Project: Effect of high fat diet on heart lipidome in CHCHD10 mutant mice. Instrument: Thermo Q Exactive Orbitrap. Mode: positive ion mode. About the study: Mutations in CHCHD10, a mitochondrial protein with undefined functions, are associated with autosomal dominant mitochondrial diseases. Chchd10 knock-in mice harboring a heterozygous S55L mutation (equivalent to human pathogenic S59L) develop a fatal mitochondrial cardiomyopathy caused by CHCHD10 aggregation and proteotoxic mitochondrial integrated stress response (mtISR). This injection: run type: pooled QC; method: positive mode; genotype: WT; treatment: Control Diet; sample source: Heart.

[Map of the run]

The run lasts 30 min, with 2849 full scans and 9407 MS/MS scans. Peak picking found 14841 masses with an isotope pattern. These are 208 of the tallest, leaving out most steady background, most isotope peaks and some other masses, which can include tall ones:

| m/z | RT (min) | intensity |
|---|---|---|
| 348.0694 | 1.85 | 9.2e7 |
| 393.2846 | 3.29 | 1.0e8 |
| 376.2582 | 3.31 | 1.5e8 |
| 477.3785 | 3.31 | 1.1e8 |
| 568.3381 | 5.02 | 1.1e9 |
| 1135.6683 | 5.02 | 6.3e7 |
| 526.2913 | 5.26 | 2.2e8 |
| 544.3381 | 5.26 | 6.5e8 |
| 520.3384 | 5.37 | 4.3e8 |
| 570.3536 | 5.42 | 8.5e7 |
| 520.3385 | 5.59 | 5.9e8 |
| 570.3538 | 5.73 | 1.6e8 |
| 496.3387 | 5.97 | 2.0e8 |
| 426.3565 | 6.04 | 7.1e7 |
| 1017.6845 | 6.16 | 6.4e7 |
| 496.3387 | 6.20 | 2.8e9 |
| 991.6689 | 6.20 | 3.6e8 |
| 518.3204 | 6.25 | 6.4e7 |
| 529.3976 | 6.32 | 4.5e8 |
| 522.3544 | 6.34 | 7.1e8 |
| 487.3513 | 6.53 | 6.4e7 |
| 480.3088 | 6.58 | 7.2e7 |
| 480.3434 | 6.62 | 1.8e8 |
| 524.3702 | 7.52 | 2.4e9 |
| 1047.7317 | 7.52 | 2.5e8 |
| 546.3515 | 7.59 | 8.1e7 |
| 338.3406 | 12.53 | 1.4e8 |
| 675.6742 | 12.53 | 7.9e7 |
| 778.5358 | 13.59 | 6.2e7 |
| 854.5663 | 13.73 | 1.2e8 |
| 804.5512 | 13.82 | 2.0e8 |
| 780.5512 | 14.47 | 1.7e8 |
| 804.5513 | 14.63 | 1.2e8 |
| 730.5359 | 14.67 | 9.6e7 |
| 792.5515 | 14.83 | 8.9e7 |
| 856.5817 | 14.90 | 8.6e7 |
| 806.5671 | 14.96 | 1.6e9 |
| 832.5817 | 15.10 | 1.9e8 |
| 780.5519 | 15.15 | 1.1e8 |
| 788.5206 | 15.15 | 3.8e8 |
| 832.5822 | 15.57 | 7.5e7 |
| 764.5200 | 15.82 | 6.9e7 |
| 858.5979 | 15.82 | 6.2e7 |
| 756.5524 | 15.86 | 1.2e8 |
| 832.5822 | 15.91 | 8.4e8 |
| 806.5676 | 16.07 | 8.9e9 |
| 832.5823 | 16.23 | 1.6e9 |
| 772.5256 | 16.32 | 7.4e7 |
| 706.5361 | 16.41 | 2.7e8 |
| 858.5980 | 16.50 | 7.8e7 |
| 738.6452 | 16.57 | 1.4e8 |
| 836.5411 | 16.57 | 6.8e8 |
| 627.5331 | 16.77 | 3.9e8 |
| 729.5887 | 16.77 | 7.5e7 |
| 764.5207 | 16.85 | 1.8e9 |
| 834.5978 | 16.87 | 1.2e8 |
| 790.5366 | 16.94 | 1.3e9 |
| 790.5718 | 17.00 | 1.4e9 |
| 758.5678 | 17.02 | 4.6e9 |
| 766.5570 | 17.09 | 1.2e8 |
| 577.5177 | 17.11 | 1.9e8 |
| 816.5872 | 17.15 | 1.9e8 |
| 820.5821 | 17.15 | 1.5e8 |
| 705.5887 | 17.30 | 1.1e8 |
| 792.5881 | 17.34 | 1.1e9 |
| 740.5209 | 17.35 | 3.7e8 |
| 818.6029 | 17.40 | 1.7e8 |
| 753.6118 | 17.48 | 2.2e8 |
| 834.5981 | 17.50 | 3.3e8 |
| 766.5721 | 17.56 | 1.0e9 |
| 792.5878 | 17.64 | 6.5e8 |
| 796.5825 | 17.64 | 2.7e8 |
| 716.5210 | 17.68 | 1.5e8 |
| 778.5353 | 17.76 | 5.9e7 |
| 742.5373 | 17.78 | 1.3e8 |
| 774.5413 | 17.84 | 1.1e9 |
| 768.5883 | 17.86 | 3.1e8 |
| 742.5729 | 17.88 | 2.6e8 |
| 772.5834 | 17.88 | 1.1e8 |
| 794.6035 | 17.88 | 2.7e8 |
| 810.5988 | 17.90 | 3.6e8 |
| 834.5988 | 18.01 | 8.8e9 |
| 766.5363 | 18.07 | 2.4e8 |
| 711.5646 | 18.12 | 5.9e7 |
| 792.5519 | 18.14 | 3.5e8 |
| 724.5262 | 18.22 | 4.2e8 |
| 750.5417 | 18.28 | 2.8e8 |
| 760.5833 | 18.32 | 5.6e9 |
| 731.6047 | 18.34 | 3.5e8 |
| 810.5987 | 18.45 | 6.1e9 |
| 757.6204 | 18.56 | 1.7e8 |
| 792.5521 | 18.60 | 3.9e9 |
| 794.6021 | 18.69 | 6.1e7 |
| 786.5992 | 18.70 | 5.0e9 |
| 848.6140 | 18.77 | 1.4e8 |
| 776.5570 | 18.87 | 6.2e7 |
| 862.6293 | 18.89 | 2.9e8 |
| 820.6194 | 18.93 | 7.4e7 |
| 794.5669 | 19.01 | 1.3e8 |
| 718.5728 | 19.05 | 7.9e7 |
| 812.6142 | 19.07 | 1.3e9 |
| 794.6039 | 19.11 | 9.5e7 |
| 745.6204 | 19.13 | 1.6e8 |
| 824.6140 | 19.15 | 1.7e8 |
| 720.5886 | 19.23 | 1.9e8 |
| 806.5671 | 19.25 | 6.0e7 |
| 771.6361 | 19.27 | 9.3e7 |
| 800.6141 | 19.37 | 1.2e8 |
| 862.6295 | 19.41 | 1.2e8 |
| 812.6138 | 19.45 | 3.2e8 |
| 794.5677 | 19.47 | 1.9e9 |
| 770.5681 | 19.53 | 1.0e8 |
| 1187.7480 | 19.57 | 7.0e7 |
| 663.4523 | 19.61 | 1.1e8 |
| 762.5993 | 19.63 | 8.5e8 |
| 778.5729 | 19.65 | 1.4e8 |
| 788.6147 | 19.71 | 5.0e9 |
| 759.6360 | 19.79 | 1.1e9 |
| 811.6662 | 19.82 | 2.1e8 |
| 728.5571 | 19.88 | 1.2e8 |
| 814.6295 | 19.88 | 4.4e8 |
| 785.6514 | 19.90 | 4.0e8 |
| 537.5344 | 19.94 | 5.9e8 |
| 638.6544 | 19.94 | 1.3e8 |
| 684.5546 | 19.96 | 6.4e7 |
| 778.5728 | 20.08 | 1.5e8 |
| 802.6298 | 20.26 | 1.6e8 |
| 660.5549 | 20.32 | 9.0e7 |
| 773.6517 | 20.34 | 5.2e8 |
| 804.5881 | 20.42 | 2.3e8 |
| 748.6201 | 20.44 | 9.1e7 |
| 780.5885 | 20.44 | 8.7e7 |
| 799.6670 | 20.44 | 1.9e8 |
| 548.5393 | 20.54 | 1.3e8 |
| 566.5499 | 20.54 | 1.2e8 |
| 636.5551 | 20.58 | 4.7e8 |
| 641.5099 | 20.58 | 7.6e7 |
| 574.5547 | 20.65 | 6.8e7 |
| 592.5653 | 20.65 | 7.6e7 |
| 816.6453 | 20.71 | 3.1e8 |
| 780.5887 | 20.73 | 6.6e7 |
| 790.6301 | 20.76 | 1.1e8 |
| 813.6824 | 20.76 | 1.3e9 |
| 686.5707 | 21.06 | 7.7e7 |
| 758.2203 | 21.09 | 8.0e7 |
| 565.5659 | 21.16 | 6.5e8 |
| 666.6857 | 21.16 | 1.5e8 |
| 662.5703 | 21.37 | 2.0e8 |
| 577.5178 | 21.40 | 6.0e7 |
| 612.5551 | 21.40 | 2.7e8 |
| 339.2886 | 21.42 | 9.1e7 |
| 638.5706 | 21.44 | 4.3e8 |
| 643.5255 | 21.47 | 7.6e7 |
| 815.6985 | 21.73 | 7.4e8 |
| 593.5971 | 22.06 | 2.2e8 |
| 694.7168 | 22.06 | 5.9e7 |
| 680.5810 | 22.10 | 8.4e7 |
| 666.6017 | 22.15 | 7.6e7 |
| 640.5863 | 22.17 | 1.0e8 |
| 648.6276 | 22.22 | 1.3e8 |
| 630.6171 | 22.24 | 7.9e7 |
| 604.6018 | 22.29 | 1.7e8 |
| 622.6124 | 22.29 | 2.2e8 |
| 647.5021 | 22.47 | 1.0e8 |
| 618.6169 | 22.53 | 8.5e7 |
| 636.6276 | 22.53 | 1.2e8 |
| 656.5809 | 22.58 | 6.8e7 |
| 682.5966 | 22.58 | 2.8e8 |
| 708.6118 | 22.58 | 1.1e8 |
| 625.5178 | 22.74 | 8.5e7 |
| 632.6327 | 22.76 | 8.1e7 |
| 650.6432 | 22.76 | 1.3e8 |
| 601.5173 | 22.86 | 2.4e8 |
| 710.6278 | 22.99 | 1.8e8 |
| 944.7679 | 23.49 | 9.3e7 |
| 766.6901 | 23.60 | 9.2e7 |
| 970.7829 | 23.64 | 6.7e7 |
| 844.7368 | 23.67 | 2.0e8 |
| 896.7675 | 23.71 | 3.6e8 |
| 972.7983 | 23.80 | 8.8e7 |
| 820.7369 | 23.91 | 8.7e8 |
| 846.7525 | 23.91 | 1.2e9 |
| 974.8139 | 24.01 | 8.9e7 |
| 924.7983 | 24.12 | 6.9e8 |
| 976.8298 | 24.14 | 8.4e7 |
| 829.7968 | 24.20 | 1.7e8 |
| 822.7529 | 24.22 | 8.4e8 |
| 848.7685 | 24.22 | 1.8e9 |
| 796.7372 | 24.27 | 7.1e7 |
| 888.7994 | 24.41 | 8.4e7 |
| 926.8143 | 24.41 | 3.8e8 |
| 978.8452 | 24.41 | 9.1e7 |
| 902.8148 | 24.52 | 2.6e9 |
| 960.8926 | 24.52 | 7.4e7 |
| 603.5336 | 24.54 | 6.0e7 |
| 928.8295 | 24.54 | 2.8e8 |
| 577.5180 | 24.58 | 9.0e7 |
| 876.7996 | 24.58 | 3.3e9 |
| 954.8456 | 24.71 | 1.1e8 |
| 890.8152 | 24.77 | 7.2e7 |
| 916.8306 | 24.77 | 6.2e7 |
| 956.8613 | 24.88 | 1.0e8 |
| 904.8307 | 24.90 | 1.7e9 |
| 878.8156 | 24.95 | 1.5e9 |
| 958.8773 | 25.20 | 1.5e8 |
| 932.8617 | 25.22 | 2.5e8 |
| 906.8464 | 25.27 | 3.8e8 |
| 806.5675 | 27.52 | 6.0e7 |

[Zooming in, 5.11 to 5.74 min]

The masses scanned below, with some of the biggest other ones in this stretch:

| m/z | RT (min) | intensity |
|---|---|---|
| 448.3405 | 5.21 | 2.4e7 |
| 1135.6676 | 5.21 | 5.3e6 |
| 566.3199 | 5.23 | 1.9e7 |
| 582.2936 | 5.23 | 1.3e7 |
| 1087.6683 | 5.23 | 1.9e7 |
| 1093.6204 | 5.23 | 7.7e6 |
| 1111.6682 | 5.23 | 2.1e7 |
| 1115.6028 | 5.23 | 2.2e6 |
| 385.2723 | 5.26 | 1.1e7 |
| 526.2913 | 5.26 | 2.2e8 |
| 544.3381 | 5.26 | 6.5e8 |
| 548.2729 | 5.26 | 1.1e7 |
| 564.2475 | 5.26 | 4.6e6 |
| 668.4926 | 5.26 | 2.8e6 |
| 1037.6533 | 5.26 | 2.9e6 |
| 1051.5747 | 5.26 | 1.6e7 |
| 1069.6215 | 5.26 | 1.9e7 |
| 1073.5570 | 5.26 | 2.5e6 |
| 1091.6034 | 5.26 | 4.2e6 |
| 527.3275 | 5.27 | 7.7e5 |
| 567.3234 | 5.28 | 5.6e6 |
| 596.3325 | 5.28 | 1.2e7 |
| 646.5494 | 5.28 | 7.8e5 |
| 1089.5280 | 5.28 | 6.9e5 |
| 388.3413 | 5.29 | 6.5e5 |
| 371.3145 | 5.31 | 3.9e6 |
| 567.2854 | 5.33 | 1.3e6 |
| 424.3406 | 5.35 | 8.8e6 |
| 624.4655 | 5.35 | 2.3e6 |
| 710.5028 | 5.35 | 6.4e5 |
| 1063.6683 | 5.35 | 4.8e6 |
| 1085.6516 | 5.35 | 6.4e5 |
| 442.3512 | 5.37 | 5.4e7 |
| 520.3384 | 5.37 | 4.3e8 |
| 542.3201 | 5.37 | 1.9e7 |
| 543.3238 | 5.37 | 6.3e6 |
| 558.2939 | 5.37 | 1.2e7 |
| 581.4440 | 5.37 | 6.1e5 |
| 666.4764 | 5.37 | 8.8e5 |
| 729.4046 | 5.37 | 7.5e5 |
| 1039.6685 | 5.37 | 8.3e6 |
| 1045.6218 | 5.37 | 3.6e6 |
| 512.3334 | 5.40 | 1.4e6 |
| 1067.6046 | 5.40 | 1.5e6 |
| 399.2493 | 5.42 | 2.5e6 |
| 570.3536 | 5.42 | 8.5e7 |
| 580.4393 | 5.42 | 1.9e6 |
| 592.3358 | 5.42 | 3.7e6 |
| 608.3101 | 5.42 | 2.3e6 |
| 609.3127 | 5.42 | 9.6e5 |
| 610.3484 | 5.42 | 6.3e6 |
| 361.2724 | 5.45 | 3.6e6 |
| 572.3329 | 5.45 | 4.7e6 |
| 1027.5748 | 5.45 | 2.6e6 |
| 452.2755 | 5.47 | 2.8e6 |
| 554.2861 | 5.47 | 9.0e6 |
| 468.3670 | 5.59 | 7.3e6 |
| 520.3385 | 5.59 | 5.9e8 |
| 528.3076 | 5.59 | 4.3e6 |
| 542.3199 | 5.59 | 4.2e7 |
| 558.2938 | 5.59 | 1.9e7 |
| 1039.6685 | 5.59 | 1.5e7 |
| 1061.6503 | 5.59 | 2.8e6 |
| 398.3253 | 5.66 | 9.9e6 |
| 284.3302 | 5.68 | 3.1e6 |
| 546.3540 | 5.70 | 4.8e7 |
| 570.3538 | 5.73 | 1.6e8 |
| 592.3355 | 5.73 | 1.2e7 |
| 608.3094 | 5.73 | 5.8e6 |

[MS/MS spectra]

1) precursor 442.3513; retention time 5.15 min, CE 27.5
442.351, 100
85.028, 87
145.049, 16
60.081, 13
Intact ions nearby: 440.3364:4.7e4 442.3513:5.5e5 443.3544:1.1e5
acylcarnitine; CAR 18:1;O; C25H47NO5; [M+H]+. The places of the oxygens and of any double bond are not determined.
Peaks: 442.351 C25H48NO5+ precursor | 145.049 C6H9O4+ | 85.028 C4H5O2+ | 60.081 C3H10N+

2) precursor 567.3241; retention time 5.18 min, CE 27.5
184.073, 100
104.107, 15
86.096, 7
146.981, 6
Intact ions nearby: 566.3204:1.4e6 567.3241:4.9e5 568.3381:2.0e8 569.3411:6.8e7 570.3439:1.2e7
Ion formula C28H50NNaO7P+; adduct and structure open. Class: Glycerophospholipids. What was isolated is the M+1 isotope of that ion.

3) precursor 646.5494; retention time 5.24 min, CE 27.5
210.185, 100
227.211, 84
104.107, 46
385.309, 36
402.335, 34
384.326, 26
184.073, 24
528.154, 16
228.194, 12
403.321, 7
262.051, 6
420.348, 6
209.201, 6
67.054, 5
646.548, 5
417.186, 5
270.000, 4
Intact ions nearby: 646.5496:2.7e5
Small ions: 104.107 C5H14NO+, 67.054 C5H7+. Formula: undetermined. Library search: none.

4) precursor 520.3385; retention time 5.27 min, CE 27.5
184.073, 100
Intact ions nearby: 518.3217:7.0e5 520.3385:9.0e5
Probably LPC 18:2, C26H50NO7P, as [M+H]+.

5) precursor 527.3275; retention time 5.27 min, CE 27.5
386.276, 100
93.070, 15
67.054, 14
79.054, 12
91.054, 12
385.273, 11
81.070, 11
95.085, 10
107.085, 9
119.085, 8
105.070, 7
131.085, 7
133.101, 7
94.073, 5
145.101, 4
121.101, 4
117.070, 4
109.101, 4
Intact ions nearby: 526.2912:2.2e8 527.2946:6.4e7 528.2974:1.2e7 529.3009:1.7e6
Small ions: 133.101 C10H13+, 131.085 C10H11+, 119.085 C9H11+, 107.085 C8H11+, 105.070 C8H9+, 95.085 C7H11+, 93.070 C7H9+, 91.054 C7H7+, 81.070 C6H9+, 79.054 C6H7+, 67.054 C5H7+. Formula: undetermined. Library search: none. The spectrum may be mixed.

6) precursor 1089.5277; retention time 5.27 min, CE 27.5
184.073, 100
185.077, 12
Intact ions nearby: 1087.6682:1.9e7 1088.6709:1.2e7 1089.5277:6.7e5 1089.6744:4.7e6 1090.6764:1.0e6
Ion formula probably C54H88KN2O14P2+. Another ion of the same compound would help confirm this. The spectrum may be mixed.

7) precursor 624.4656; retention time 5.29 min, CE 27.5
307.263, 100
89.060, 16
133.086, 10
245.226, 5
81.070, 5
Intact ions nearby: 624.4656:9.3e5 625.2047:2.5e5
Ion C32H66NO10+, likely [M+NH4]+ of C32H62O10; structure open. Class: Fatty Acyls. This scan alone may not settle the call.
Peaks: 307.263 C20H35O2+ | 245.226 C18H29+ | 133.086 C6H13O3+ | 89.060 C4H9O2+ | 81.070 C6H9+

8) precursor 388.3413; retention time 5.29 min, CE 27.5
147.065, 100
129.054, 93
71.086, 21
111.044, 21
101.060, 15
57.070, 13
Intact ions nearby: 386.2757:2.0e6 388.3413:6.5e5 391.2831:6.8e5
Ion formula C22H46NO4+; adduct and structure open. Class: Fatty Acyls.
Peaks: 147.065 C6H11O4+ | 129.054 C6H9O3+ | 111.044 C6H7O2+ | 101.060 C5H9O2+ | 71.086 C5H11+ | 57.070 C4H9+

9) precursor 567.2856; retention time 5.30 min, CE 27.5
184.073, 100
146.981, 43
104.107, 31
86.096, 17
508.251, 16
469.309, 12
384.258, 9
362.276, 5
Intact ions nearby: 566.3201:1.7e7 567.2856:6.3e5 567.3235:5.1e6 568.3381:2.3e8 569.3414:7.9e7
Small ions: 104.107 C5H14NO+, 86.096 C5H12N+. Formula: undetermined. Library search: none. The spectrum may be mixed.

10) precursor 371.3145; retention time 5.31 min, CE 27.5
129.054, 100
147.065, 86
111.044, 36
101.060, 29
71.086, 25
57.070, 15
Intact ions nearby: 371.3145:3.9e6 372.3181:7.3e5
Level 2: Di(2-ethylhexyl) adipate | C22H42O4 | [M+H]+ | CCCCC(CC)COC(=O)CCCCC(=O)OCC(CC)CCCC A positional isomer or stereoisomer could give the same spectrum.
Peaks: 147.065 C6H11O4+ | 129.054 C6H9O3+ | 111.044 C6H7O2+ | 101.060 C5H9O2+ | 71.086 C5H11+ | 57.070 C4H9+ (piece *CCCC)

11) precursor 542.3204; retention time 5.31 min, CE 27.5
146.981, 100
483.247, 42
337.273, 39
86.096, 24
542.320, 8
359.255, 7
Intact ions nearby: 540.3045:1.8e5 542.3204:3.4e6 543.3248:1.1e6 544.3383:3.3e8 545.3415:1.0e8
Comes out with scan 4, and the two masses fit one molecule, C26H50NO7P, as [M+H]+ there and [M+Na]+ here. That would make the ion C26H50NNaO7P+.
Peaks: 542.320 C26H50NNaO7P+ precursor | 483.247 C23H41NaO7P+ | 359.255 C21H36NaO3+ | 337.273 C21H37O3+ | 146.981 C2H5NaO4P+ | 86.096 C5H12N+

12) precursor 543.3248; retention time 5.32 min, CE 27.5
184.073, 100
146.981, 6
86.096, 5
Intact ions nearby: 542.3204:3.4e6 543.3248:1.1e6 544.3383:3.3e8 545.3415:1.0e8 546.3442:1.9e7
Ion formula C26H50NNaO7P+; adduct and structure open. Class: Glycerophospholipids. What was isolated is the M+1 isotope of that ion.

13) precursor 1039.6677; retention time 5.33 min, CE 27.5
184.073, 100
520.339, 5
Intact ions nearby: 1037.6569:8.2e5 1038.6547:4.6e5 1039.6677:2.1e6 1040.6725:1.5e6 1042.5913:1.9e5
Elutes with scan 4, and the two masses fit one molecule, C26H50NO7P, as [M+H]+ there and [2M+H]+ here. That would make the ion C52H101N2O14P2+.

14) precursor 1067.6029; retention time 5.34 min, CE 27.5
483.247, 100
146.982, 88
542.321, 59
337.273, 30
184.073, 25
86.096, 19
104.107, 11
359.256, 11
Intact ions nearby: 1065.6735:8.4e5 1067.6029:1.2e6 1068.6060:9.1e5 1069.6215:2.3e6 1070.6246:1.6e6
Small ions: 104.107 C5H14NO+, 86.096 C5H12N+. Formula: undetermined. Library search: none.

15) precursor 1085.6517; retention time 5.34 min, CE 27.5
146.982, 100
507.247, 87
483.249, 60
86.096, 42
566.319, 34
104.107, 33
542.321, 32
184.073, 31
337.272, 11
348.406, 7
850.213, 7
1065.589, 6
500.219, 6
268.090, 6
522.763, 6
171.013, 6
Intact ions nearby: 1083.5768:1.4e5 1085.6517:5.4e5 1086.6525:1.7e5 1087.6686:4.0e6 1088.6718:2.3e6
Small ions: 104.107 C5H14NO+, 86.096 C5H12N+. Formula: undetermined. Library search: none.

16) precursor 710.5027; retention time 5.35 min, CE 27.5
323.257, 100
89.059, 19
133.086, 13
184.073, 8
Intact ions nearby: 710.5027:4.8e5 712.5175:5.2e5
Small ions: 133.086 C6H13O3+, 89.059 C4H9O2+. Formula: undetermined. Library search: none.

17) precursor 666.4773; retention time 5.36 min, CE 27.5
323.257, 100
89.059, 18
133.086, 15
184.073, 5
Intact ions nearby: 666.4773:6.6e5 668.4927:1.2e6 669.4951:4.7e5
Ion formula probably C34H68NO11+.
Ranked candidates for C34H64O11 [M+NH4]+: 7% O=CCCCCCCCC=CCCCCCCCC(=O)OCCOCCOCCOCCOCCOCCOCCOCCO (in silico) | 4% CCCCCC1OC1CC=CCCCCCCCC(=O)OCCOCCOCCOCCOCCOCCOCCOCCO (in silico) | 89% other
Peaks: 323.257 C20H35O3+ | 133.086 C6H13O3+ | 89.059 C4H9O2+

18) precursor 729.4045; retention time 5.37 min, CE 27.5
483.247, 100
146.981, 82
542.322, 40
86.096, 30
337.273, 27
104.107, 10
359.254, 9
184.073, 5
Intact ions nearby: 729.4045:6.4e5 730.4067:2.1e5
Small ions: 104.107 C5H14NO+, 86.096 C5H12N+. Formula: undetermined. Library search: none.

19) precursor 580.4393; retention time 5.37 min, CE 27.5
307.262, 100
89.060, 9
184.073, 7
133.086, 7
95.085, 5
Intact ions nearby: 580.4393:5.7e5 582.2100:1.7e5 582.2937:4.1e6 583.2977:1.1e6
Ion C30H62NO9+, likely [M+NH4]+ of C30H58O9; structure open.
Ranked candidates for C30H58O9 [M+NH4]+: 14% CCCCCCC(O)CC=CCCCCCCCC(=O)OCCOCCOCCOCCOCCOCCO (in silico) | 86% other
Peaks: 307.262 C20H35O2+ | 133.086 C6H13O3+ | 95.085 C7H11+ | 89.060 C4H9O2+

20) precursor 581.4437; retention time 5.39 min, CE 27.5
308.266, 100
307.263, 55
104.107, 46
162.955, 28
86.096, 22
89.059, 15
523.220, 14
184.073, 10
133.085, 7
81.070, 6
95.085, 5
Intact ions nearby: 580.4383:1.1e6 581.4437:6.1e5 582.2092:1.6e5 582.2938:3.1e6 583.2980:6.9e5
Ion formula probably C30H62NO9+. What was isolated is the M+1 isotope of that ion.

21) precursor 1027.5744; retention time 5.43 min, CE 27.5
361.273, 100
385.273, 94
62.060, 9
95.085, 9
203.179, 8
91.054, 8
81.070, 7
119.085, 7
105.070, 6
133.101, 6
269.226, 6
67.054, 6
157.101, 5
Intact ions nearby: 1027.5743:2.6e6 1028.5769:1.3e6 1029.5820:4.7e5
Small ions: 157.101 C12H13+, 133.101 C10H13+, 119.085 C9H11+, 105.070 C8H9+, 95.085 C7H11+, 91.054 C7H7+, 81.070 C6H9+, 67.054 C5H7+, 62.060 C2H8NO+. Formula: undetermined. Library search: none.

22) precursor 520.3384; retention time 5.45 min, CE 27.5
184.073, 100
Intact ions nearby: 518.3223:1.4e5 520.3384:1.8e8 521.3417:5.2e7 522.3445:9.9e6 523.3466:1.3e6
Probably LPC 18:2, C26H50NO7P, as [M+H]+.

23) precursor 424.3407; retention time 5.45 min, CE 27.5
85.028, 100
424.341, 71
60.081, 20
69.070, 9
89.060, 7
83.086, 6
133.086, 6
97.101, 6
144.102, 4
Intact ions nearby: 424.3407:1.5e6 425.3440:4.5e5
Ion formula C25H46NO4+; adduct and structure open. Class: Fatty Acyls.
Peaks: 424.341 C25H46NO4+ precursor | 144.102 C7H14NO2+ | 97.101 C7H13+ | 85.028 C4H5O2+ | 83.086 C6H11+ | 69.070 C5H9+ | 60.081 C3H10N+

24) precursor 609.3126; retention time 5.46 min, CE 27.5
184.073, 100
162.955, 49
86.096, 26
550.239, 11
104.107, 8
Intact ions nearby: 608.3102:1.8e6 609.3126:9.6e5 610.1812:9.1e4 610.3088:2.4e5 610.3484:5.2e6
Neutral losses: C3H9N to 550.239. Small ions: 104.107 C5H14NO+, 86.096 C5H12N+. Formula: undetermined. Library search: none.

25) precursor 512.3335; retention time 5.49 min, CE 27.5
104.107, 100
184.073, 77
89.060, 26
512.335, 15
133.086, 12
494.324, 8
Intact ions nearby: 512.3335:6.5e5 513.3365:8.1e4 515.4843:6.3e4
Tentatively the lipid LPC 16:0;O (C24H50NO8P, [M+H]+).
Peaks: 512.335 C24H51NO8P+ precursor | 494.324 C24H49NO7P+ | 133.086 C6H13O3+ | 104.107 C5H14NO+ | 89.060 C4H9O2+

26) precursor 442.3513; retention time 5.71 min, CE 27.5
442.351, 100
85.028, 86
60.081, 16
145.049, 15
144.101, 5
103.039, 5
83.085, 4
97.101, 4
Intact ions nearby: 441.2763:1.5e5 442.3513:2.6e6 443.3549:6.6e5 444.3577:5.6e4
Lipid: CAR 18:1;O (C25H47NO5, [M+H]+).
Peaks: 442.351 C25H48NO5+ precursor | 145.049 C6H9O4+ | 144.101 C7H14NO2+ | 103.039 C4H7O3+ | 97.101 C7H13+ | 85.028 C4H5O2+ | 83.085 C6H11+ | 60.081 C3H10N+

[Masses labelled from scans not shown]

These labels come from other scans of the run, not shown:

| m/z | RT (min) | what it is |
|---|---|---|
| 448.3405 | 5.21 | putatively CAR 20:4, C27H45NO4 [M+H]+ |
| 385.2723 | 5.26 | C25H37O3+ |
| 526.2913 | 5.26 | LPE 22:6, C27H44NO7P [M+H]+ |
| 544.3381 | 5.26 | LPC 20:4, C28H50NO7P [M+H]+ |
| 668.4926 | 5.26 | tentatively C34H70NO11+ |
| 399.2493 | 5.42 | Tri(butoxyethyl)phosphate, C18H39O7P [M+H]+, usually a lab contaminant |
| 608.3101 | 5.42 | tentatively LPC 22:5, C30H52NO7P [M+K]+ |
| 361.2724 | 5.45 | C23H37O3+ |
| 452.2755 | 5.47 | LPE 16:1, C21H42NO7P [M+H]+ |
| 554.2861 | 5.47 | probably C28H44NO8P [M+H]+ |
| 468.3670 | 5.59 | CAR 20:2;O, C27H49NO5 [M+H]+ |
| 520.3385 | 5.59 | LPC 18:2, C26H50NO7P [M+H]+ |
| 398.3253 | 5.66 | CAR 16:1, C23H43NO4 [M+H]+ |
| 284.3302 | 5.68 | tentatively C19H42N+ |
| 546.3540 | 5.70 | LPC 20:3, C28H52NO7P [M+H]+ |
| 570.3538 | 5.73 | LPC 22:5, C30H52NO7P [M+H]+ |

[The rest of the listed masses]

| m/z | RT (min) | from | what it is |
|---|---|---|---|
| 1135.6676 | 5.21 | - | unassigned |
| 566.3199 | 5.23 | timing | probably [M+Na]+ of the molecule that gives 544.3381 (LPC 20:4) |
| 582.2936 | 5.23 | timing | probably [M+K]+ of the molecule that gives 544.3381 (LPC 20:4) |
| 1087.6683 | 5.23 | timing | probably [2M+H]+ of the molecule that gives 544.3381 (LPC 20:4) |
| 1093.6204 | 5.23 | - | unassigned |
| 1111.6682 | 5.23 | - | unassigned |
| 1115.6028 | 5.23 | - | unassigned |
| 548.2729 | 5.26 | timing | probably [M+Na]+ of the molecule that gives 526.2913 (LPE 22:6) |
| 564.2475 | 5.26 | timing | probably [M+K]+ of the molecule that gives 526.2913 (LPE 22:6) |
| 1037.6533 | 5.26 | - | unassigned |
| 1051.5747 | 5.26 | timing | probably [2M+H]+ of the molecule that gives 526.2913 (LPE 22:6) |
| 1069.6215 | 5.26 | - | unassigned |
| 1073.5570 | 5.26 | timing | probably [2M+Na]+ of the molecule that gives 526.2913 (LPE 22:6) |
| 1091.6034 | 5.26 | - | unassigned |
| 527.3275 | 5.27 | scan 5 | unassigned |
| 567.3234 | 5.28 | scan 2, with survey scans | probably an isotope peak of 566.3199 |
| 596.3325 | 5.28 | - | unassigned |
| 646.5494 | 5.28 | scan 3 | unassigned |
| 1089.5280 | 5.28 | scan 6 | tentatively C54H88KN2O14P2+ (the spectrum may be mixed) |
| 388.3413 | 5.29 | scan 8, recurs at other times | C22H46NO4+ (perhaps background, or a peak's tail) |
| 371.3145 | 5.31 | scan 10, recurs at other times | putatively Di(2-ethylhexyl) adipate, C22H42O4 [M+H]+, usually a lab contaminant (perhaps background, or a peak's tail) |
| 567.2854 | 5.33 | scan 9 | unassigned |
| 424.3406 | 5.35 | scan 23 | C25H46NO4+ |
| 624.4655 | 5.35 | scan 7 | probably C32H62O10 [M+NH4]+ |
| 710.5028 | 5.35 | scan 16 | unassigned |
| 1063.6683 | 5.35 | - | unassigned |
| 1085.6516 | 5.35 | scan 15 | unassigned |
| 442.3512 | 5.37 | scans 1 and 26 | CAR 18:1;O, C25H47NO5 [M+H]+ |
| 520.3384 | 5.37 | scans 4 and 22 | likely LPC 18:2, C26H50NO7P [M+H]+ |
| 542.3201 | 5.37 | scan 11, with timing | probably [M+Na]+ of the molecule that gives 520.3384 (likely LPC 18:2) |
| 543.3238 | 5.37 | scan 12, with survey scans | probably an isotope peak of 542.3201 |
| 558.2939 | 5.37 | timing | probably [M+K]+ of the molecule that gives 520.3384 (likely LPC 18:2) |
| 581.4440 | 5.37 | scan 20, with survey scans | probably an isotope peak of 580.4393 |
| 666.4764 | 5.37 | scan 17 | tentatively C34H68NO11+ |
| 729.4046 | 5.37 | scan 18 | unassigned |
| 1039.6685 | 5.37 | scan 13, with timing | probably [2M+H]+ of the molecule that gives 520.3384 (likely LPC 18:2) |
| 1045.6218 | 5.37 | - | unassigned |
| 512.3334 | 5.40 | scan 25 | tentatively LPC 16:0;O, C24H50NO8P [M+H]+ |
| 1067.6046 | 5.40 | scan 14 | unassigned |
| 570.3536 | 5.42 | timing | probably [M+H]+ of the molecule that gives 608.3101 (tentatively LPC 22:5) |
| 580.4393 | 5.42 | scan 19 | probably C30H58O9 [M+NH4]+ |
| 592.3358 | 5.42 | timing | probably [M+Na]+ of the molecule that gives 608.3101 (tentatively LPC 22:5) |
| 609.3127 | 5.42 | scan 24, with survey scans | probably an isotope peak of 608.3101 |
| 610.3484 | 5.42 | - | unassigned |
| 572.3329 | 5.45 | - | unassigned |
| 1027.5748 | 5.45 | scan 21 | unassigned |
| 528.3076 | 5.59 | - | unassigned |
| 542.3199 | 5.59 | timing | probably [M+Na]+ of the molecule that gives 520.3385 (LPC 18:2) |
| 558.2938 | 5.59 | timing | probably [M+K]+ of the molecule that gives 520.3385 (LPC 18:2) |
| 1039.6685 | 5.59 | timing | probably [2M+H]+ of the molecule that gives 520.3385 (LPC 18:2) |
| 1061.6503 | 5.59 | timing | probably [2M+Na]+ of the molecule that gives 520.3385 (LPC 18:2) |
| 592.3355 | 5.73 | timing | probably [M+Na]+ of the molecule that gives 570.3538 (LPC 22:5) |
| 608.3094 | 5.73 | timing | probably [M+K]+ of the molecule that gives 570.3538 (LPC 22:5) |

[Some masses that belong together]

- At 5.26 min, 4 masses probably come from one molecule, LPC 20:4 (C28H50NO7P): 544.3381 [M+H]+, 566.3199 [M+Na]+, 582.2936 [M+K]+ and 1087.6683 [2M+H]+.
- At 5.26 min, 5 masses probably come from one molecule, LPE 22:6 (C27H44NO7P): 526.2913 [M+H]+, 548.2729 [M+Na]+, 564.2475 [M+K]+, 1051.5747 [2M+H]+ and 1073.5570 [2M+Na]+.
- At 5.37 min, 4 masses probably come from one molecule, likely LPC 18:2 (C26H50NO7P): 520.3384 [M+H]+, 542.3201 [M+Na]+, 558.2939 [M+K]+ and 1039.6685 [2M+H]+.
- At 5.42 min, 3 masses probably come from one molecule, tentatively LPC 22:5 (C30H52NO7P): 608.3101 [M+K]+, 570.3536 [M+H]+ and 592.3358 [M+Na]+.
- At 5.59 min, 5 masses probably come from one molecule, LPC 18:2 (C26H50NO7P): 520.3385 [M+H]+, 542.3199 [M+Na]+, 558.2938 [M+K]+, 1039.6685 [2M+H]+ and 1061.6503 [2M+Na]+.
- At 5.73 min, 3 masses probably come from one molecule, LPC 22:5 (C30H52NO7P): 570.3538 [M+H]+, 592.3355 [M+Na]+ and 608.3094 [M+K]+.